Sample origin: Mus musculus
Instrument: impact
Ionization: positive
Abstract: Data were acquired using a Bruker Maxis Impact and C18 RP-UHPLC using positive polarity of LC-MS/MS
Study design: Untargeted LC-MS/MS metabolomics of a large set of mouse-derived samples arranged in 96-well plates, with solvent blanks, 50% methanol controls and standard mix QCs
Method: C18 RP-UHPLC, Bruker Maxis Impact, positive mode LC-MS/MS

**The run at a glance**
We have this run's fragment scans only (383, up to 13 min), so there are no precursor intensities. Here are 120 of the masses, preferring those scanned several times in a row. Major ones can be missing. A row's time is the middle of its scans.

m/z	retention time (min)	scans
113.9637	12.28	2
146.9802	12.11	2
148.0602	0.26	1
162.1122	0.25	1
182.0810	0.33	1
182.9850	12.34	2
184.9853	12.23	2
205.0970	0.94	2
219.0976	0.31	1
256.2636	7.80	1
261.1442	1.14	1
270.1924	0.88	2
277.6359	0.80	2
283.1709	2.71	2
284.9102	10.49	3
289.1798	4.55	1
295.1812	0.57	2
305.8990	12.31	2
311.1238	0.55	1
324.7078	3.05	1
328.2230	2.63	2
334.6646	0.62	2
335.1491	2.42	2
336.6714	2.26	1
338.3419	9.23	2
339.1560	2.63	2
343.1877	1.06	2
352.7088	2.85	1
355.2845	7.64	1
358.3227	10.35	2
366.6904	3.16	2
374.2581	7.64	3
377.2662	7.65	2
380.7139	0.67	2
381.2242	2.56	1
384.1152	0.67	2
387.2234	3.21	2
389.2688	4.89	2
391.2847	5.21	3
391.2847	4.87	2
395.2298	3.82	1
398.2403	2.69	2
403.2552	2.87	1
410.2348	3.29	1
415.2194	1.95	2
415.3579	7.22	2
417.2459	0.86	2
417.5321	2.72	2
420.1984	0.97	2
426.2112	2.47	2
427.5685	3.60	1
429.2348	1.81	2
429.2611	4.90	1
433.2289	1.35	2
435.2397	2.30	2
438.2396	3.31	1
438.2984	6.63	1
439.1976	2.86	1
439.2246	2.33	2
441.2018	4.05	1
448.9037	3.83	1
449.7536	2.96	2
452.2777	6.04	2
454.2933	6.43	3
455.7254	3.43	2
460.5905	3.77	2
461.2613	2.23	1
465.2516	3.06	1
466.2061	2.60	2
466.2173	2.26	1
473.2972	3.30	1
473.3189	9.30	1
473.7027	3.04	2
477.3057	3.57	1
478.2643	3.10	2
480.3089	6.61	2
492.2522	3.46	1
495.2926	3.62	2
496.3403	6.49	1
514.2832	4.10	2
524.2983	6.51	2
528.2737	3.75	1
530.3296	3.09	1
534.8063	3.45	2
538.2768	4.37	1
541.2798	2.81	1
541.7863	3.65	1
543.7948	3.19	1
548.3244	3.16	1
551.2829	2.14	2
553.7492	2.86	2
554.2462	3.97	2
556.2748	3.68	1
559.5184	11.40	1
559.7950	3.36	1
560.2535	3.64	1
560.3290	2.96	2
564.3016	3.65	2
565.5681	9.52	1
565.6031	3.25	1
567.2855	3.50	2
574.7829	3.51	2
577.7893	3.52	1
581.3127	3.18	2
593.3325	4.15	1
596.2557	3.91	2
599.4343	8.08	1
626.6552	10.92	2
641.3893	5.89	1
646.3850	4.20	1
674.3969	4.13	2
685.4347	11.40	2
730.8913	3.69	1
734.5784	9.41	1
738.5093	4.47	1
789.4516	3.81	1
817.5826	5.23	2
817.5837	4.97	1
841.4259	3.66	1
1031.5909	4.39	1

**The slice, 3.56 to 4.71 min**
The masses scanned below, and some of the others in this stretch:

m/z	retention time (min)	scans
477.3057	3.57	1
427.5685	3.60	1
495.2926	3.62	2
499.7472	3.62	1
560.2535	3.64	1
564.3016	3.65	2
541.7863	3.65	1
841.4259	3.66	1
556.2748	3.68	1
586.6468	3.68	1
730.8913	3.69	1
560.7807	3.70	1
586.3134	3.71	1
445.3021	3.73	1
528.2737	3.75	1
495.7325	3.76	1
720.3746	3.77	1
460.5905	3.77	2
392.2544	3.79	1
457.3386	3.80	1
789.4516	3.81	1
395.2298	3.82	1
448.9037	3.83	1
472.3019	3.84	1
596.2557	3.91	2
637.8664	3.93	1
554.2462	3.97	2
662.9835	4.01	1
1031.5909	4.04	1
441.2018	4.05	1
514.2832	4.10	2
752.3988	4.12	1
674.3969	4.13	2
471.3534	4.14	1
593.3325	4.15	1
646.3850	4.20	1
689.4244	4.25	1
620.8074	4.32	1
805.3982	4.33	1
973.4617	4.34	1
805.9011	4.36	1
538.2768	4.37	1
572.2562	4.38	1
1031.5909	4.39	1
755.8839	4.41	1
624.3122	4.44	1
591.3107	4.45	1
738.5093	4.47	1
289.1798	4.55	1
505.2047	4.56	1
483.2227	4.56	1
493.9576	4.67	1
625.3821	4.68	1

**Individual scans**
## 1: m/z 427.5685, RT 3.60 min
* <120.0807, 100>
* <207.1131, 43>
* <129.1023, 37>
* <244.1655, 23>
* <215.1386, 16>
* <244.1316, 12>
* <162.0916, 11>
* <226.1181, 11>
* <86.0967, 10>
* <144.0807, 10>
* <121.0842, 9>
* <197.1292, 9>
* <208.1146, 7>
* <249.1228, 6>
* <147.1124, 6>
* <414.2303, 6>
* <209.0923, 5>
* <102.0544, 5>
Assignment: By mass alone: 147.1124 C6H15N2O2+, 144.0807 C10H10N+, 102.0544 C4H8NO2+, 86.0967 C5H12N+. No confident formula. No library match.

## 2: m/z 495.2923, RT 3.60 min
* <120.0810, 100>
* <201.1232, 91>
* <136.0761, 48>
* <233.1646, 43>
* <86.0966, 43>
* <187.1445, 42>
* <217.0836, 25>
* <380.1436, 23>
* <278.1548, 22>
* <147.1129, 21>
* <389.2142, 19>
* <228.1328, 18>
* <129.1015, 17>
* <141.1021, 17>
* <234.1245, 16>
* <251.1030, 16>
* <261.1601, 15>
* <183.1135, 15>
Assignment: By mass alone: 147.1129 C6H15N2O2+, 141.1021 C7H13N2O+, 136.0761 C8H10NO+, 86.0966 C5H12N+. No confident formula. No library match.

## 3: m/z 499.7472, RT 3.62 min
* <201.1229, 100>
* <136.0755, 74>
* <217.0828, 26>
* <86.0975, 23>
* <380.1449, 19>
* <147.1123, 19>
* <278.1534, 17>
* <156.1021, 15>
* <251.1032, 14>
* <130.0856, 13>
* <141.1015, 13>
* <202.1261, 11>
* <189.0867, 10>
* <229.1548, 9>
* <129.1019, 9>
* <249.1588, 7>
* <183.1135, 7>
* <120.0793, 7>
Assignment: By mass alone: 156.1021 C8H14NO2+, 147.1123 C6H15N2O2+, 136.0755 C8H10NO+. No confident formula. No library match.

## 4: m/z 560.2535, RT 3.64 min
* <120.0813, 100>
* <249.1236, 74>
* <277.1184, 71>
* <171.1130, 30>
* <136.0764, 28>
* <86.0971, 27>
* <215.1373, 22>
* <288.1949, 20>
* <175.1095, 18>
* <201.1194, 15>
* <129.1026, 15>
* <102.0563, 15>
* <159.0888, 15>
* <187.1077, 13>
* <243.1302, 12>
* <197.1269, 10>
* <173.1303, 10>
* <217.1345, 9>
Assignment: By mass alone: 171.1130 C8H15N2O2+, 86.0971 C5H12N+. No confident formula. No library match.

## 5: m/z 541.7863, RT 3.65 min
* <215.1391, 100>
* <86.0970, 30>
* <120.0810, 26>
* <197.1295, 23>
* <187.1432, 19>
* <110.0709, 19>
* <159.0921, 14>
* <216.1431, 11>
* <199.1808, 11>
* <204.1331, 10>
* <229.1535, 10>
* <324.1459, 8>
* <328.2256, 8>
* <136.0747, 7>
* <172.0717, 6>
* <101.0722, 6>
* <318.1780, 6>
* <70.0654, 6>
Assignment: By mass alone: 159.0921 C10H11N2+, 110.0709 C5H8N3+, 86.0970 C5H12N+, 70.0654 C4H8N+. No confident formula. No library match.

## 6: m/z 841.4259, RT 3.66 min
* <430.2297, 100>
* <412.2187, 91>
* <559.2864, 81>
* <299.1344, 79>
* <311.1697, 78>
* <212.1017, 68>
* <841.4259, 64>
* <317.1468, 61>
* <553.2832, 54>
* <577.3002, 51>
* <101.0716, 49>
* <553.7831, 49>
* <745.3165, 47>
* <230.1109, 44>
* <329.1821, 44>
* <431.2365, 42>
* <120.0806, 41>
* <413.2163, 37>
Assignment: No confident formula. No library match.

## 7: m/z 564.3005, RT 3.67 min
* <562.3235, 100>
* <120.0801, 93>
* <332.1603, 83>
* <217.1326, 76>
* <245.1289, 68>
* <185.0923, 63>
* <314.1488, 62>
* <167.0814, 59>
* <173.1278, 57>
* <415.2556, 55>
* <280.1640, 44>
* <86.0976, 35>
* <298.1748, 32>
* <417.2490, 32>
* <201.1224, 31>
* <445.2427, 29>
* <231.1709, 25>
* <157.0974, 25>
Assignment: Likely formula C27H41N5O8 ([M+H]+, ion C27H42N5O8+). This scan alone may not settle the call. Confidence 0.85.
Candidates for C27H41N5O8 [M+H]+, with the chance of each:
- CC(C)CC(NC(=O)C(CCC(=O)O)NC(=O)C(N)Cc1ccccc1)C(=O)NCC(=O)NC(C(=O)O)C(C)C (in silico) (0.10)
- none of these (0.90)
Fragment ions:
- 157.0974: C7H13N2O2+
- 167.0814: C8H11N2O2+
- 173.1278: C8H17N2O2+
- 185.0923: C8H13N2O3+
- 201.1224: C9H17N2O3+
- 217.1326: C13H17N2O+
- 231.1709: C11H23N2O3+
- 245.1289: C14H17N2O2+
- 280.1640: C14H22N3O3+
- 298.1748: C14H24N3O4+
- 314.1488: C17H20N3O3+
- 332.1603: C17H22N3O4+
- 415.2556: C19H35N4O6+ (C8H7NO2 lost)
- 445.2427: C23H33N4O5+ (C4H9NO3 lost)

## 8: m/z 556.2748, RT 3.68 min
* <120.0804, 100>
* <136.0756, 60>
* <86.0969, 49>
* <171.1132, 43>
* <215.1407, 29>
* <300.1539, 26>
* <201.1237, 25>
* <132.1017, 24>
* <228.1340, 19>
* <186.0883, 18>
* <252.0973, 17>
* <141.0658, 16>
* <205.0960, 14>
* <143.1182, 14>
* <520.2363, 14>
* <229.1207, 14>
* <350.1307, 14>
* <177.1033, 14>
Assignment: Best ion formula, uncertain: C23H38N7O9+. This spectrum alone may not be enough to confirm it. Confidence 0.54.
Fragment ions:
- 86.0969: C5H12N+
- 132.1017: C6H14NO2+
- 136.0756: C8H10NO+
- 141.0658: C6H9N2O2+
- 143.1182: C7H15N2O+
- 171.1132: C8H15N2O2+
- 201.1237: C9H17N2O3+
- 215.1407: C13H17N3+•
- 228.1340: C10H18N3O3+
- 229.1207: C13H15N3O+•
- 252.0973: C11H14N3O4+
- 350.1307: C11H20N5O8+

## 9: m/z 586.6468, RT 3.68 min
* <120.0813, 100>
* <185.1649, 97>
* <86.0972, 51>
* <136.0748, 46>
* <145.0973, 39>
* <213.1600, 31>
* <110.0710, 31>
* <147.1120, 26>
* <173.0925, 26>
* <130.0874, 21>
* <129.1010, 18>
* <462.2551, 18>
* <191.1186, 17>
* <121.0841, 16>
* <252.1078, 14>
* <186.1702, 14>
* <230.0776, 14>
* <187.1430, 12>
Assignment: By mass alone: 147.1120 C6H15N2O2+, 145.0973 C6H13N2O2+, 110.0710 C5H8N3+. No confident formula. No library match.

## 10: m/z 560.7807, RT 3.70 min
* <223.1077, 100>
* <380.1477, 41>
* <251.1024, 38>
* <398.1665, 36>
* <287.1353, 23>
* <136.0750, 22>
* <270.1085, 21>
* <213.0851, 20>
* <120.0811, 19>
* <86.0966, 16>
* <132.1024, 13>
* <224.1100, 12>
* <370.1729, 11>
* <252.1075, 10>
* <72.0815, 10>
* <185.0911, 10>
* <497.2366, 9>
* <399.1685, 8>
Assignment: By mass alone: 132.1024 C6H14NO2+, 86.0966 C5H12N+. No confident formula. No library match.

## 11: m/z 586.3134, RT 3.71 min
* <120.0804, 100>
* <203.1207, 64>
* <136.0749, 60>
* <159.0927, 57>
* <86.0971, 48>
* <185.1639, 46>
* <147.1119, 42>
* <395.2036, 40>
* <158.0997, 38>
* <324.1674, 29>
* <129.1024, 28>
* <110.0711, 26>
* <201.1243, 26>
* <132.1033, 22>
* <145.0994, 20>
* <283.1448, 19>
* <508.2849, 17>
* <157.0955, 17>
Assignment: By mass alone: 110.0711 C5H8N3+. No confident formula. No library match.

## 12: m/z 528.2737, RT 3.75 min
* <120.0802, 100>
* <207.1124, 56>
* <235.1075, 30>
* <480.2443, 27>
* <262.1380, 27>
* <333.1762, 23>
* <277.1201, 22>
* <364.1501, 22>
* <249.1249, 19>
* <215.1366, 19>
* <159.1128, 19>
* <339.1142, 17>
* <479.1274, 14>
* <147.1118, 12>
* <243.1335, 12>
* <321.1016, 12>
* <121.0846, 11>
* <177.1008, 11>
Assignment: By mass alone: 159.1128 C7H15N2O2+. No confident formula. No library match.

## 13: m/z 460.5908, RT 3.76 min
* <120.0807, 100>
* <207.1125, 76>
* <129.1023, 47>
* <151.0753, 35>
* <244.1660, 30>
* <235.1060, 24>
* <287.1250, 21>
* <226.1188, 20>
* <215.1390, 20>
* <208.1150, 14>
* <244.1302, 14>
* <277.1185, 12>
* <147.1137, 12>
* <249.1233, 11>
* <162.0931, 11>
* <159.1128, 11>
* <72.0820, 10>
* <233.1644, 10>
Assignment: By mass alone: 159.1128 C7H15N2O2+. No confident formula. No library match.

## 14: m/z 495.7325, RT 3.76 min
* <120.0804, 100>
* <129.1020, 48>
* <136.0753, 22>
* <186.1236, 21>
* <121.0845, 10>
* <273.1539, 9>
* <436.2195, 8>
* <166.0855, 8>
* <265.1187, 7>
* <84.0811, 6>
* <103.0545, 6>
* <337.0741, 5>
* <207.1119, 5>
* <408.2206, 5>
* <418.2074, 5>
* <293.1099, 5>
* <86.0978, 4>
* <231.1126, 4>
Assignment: By mass alone: 103.0545 C8H7+, 84.0811 C5H10N+. No confident formula. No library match.

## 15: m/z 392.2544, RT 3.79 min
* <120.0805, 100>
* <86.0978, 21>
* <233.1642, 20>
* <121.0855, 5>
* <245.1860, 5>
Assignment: [M+H]+ of C21H33N3O4; a weak lead is Phe-Leu-Ile, CCC(C)C(NC(=O)C(CC(C)C)NC(=O)C(N)Cc1ccccc1)C(=O)O or something close to it. Confidence 0.53. Class: Polypeptides.
Fragment ions:
- 233.1642: C14H21N2O+ (C7H13NO3 lost)
- 245.1860: C12H25N2O3+ (C9H9NO lost)

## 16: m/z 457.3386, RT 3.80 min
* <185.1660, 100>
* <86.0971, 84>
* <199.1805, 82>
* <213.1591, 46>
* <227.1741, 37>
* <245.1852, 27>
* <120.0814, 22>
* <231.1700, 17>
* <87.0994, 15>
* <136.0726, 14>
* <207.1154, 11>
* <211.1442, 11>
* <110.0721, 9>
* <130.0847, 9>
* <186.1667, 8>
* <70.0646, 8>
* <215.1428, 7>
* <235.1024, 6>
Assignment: The ion is C23H45N4O5+. Confidence 1.00.
Fragment ions:
- 70.0646: C4H8N+
- 86.0971: C5H12N+
- 110.0721: C5H8N3+
- 199.1805: C11H23N2O+
- 211.1442: C11H19N2O2+
- 213.1591: C11H21N2O2+
- 215.1428: C15H19O+
- 231.1700: C11H23N2O3+
- 235.1024: C7H15N4O5+
- 245.1852: C12H25N2O3+

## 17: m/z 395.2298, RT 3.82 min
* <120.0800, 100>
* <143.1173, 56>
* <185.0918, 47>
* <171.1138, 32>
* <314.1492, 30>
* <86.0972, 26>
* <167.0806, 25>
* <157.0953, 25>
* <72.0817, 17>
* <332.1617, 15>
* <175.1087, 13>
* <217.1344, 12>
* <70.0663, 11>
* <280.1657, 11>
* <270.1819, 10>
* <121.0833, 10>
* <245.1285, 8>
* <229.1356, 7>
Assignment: No confident formula. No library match.

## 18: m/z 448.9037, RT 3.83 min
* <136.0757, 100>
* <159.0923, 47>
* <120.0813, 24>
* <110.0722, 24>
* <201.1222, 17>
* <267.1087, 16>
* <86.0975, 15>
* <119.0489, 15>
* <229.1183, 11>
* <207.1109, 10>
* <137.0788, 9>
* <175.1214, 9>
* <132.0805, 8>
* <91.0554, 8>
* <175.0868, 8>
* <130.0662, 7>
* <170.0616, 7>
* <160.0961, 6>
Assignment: By mass alone: 136.0757 C8H10NO+, 132.0805 C9H10N+. No confident formula. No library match.

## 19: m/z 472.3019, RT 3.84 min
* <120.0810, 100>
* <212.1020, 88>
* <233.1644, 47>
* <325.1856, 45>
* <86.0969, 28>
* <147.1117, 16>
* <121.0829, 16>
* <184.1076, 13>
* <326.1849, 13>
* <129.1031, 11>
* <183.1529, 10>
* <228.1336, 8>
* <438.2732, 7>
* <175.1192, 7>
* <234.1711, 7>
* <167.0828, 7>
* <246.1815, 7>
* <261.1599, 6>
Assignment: By mass alone: 86.0969 C5H12N+. No confident formula. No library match.

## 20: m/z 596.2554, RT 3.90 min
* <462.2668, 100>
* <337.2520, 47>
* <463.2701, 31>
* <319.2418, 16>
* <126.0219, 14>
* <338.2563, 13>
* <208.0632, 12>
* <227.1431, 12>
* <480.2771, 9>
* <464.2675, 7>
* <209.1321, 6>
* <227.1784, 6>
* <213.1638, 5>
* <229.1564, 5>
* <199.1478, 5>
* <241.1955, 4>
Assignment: The ion is C26H46NO10S2+.

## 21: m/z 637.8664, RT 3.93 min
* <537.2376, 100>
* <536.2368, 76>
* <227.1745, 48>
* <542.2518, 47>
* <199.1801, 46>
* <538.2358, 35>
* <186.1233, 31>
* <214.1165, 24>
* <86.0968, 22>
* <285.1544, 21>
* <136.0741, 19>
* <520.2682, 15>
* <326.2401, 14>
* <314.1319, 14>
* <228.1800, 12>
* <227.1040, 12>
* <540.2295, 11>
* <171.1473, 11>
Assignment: By mass alone: 86.0968 C5H12N+. No confident formula. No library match.

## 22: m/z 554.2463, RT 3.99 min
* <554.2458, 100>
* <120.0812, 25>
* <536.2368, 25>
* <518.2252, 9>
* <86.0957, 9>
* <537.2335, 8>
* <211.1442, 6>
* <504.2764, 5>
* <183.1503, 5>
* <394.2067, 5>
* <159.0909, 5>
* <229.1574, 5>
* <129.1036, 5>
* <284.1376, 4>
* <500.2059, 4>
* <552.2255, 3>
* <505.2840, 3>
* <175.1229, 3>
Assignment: Precursor loses H2O to 536.2368, 2 H2O to 518.2252. By mass alone: 159.0909 C10H11N2+, 86.0957 C5H12N+. Candidate ion formulas, none certain: C30H34F2N3O5+, score 0.17; C27H37N3NaO8+, score 0.11; C27H35F3N3O6+, score 0.11. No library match.

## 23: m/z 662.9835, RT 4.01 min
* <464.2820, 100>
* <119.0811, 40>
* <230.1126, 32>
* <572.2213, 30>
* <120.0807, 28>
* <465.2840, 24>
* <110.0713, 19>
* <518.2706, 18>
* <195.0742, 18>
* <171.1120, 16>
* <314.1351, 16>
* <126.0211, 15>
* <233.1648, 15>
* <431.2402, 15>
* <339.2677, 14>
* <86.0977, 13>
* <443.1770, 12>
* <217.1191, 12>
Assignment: By mass alone: 119.0811 C4H11N2O2+, 110.0713 C5H8N3+. No confident formula. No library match.

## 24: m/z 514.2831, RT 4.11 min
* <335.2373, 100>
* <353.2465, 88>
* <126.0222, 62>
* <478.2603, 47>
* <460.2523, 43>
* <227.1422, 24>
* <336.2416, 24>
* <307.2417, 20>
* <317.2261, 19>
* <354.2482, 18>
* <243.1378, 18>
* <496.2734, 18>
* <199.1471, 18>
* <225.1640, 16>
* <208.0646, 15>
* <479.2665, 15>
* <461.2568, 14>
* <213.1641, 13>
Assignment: [M+H]+ of C26H43NO7S; best candidate, uncertain: 7-oxo-taurodeoxycholate, CC(CCC(=O)NCCS(=O)(=O)O)C1CCC2C3C(=O)CC4CC(O)CCC4(C)C3CC(O)C12C. Confidence 0.69. Class: Steroids and steroid derivatives.
Candidates for C26H43NO7S [M+H]+, with the chance of each:
- 7-oxo-taurodeoxycholate, CC(CCC(=O)NCCS(=O)(=O)O)C1CCC2C3C(=O)CC4CC(O)CCC4(C)C3CC(O)C12C (0.69)
- none of these (0.31)
Fragment ions:
- 126.0222: C2H8NO3S+
- 199.1471: C15H19+
- 208.0646: C7H14NO4S+
- 213.1641: C16H21+
- 225.1640: C17H21+
- 227.1422: C16H19O+
- 243.1378: C16H19O2+
- 307.2417: C23H31+
- 317.2261: C24H29+
- 335.2373: C24H31O+
- 353.2465: C24H33O2+
- 460.2523: C26H38NO4S+ (3 H2O lost)
- 478.2603: C26H40NO5S+ (2 H2O lost)
- 496.2734: C26H42NO6S+ (H2O lost)

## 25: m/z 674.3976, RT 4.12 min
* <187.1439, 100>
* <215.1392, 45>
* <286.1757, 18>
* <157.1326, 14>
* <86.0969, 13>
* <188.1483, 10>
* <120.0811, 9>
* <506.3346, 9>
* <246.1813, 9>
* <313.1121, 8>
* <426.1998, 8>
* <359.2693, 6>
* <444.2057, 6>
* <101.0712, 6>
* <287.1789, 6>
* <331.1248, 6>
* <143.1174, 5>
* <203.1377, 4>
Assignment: By mass alone: 101.0712 C4H9N2O+, 86.0969 C5H12N+. No confident formula. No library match.

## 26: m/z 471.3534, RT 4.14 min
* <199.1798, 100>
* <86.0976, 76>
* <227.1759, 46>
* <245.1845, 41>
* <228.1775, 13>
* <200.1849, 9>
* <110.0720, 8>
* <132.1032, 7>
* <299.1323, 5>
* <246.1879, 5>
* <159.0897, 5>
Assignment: Likely formula C24H46N4O5 ([M+H]+, ion C24H47N4O5+). This scan alone may not settle the call. Confidence 0.91.
Fragment ions:
- 110.0720: C5H8N3+
- 199.1798: C11H23N2O+
- 227.1759: C12H23N2O2+

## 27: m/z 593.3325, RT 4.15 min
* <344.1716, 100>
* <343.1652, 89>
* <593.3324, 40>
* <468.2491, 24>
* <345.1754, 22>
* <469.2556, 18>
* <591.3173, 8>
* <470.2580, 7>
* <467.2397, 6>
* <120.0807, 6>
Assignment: Likely formula C33H44N4O6 ([M+H]+, ion C33H45N4O6+). Confidence 0.87.
Candidates for C33H44N4O6 [M+H]+, with the chance of each:
- CCC1=C(C)C(=O)NC1CC1=NC(=Cc2[nH]c(CC3NC(=O)C(CC)C3C)c(C)c2CCC(=O)O)C(CCC(=O)O)=C1C (in silico) (0.12)
- CCC=C(C)C(Cc1[nH]c(C=C2N=C(CC3NC(=O)C(C)=C3CC)C(C)=C2CCC(=O)O)c(CCC(=O)O)c1C)NC=O (0.04)
- none of these (0.84)
Fragment ions:
- 343.1652: C19H23N2O4+
- 344.1716: C19H24N2O4+•
- 468.2491: C26H34N3O5+ (C7H11NO lost)
- 469.2556: C26H35N3O5+•
- 593.3324: precursor

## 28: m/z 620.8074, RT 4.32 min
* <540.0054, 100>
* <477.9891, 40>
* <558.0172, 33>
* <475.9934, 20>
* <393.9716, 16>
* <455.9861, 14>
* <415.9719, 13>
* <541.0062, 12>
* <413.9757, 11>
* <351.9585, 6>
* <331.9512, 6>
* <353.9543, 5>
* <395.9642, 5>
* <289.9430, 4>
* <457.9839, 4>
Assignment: Likely inorganic or metal-containing ion. Confidence 0.80.

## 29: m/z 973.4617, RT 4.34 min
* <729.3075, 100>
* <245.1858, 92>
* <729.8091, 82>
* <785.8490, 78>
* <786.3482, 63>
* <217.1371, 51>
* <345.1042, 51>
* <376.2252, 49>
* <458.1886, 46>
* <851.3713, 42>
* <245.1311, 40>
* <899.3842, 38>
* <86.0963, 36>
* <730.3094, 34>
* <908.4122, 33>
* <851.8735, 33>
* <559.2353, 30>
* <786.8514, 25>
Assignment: By mass alone: 86.0963 C5H12N+. No confident formula. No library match.

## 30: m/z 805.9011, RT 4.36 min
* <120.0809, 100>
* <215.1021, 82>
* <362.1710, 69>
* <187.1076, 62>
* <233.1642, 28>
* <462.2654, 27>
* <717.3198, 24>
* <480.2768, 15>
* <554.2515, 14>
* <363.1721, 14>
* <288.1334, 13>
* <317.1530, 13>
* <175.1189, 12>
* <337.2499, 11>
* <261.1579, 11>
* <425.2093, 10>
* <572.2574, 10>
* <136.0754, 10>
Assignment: By mass alone: 136.0754 C8H10NO+. No confident formula. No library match.

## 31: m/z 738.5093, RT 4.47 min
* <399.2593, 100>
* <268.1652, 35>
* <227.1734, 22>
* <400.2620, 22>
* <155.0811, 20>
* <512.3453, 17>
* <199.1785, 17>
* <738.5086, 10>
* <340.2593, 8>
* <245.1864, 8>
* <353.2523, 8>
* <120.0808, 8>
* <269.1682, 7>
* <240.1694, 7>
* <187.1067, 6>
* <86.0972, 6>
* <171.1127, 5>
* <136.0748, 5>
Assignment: Likely formula C37H67N7O8 ([M+H]+, ion C37H68N7O8+). Confidence 0.86. Class: Carboxylic acids and derivatives.
Fragment ions:
- 86.0972: C5H12N+
- 136.0748: C8H10NO+
- 155.0811: C7H11N2O2+
- 171.1127: C8H15N2O2+
- 187.1067: C8H15N2O3+
- 245.1864: C12H25N2O3+
- 268.1652: C13H22N3O3+
- 340.2593: C18H34N3O3+
- 353.2523: C17H37O7+
- 399.2593: C19H35N4O5+
- 738.5086: precursor

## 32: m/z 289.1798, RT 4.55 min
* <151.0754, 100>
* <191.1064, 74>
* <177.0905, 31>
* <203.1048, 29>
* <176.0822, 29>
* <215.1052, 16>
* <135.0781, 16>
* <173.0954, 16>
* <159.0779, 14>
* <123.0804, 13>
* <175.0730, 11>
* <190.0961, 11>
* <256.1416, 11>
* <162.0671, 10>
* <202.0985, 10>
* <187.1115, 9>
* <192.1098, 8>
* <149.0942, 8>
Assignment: Likely formula C18H24O3 ([M+H]+, ion C18H25O3+). Confidence 0.87.
Fragment ions:
- 123.0804: C8H11O+ (C10H14O2 lost)
- 151.0754: C9H11O2+ (C9H14O lost)
- 162.0671: C10H10O2+•
- 173.0954: C12H13O+ (C6H12O2 lost)
- 176.0822: C11H12O2+•
- 177.0905: C11H13O2+ (C7H12O lost)
- 187.1115: C13H15O+ (C5H10O2 lost)
- 191.1064: C12H15O2+ (C6H10O lost)

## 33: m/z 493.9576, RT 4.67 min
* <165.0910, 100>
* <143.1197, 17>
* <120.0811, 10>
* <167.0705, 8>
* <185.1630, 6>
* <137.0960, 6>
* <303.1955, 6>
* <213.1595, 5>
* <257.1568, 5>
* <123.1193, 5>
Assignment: By mass alone: 167.0705 C9H11O3+, 137.0960 C9H13O+. No confident formula. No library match.

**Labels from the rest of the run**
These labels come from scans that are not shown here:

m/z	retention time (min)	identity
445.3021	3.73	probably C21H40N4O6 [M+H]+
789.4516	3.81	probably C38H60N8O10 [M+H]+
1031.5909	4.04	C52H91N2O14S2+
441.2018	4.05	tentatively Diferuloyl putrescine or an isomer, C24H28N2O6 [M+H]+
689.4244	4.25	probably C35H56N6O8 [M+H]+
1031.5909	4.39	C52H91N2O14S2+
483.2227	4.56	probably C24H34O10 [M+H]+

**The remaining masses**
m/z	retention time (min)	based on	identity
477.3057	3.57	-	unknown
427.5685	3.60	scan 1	unknown
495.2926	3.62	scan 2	unknown
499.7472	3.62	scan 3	unknown
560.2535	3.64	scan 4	unknown
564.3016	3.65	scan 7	probably C27H41N5O8 [M+H]+
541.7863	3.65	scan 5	unknown
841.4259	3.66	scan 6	unknown
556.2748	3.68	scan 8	tentatively C23H38N7O9+
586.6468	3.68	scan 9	unknown
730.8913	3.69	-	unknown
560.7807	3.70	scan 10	unknown
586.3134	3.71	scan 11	unknown
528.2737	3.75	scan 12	unknown
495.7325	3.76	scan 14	unknown
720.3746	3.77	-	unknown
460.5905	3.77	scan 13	unknown
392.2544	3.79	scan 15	tentatively Phe-Leu-Ile or an isomer, C21H33N3O4 [M+H]+
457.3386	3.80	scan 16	C23H45N4O5+
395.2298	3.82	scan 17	unknown
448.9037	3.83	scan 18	unknown
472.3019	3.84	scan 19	unknown
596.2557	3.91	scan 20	probably C26H46NO10S2+
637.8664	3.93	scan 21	unknown
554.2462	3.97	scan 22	unknown
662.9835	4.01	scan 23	unknown
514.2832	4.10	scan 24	tentatively 7-oxo-taurodeoxycholate, C26H43NO7S [M+H]+
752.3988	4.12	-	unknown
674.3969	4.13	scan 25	unknown
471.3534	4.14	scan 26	probably C24H46N4O5 [M+H]+
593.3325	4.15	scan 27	probably C33H44N4O6 [M+H]+
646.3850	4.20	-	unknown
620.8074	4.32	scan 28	probably an inorganic or metal-containing ion
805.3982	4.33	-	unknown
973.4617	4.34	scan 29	unknown
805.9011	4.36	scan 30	unknown
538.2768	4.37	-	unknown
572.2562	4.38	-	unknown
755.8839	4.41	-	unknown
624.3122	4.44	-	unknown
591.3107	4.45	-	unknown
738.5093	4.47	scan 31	probably C37H67N7O8 [M+H]+
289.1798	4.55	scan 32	probably C18H24O3 [M+H]+
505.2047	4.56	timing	probably [M+Na]+ of the molecule that gives 483.2227 (C24H34O10)
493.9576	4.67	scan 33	unknown
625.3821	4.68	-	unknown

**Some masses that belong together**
- At 4.56 min, 2 masses probably come from one molecule, C24H34O10: 483.2227 [M+H]+ and 505.2047 [M+Na]+.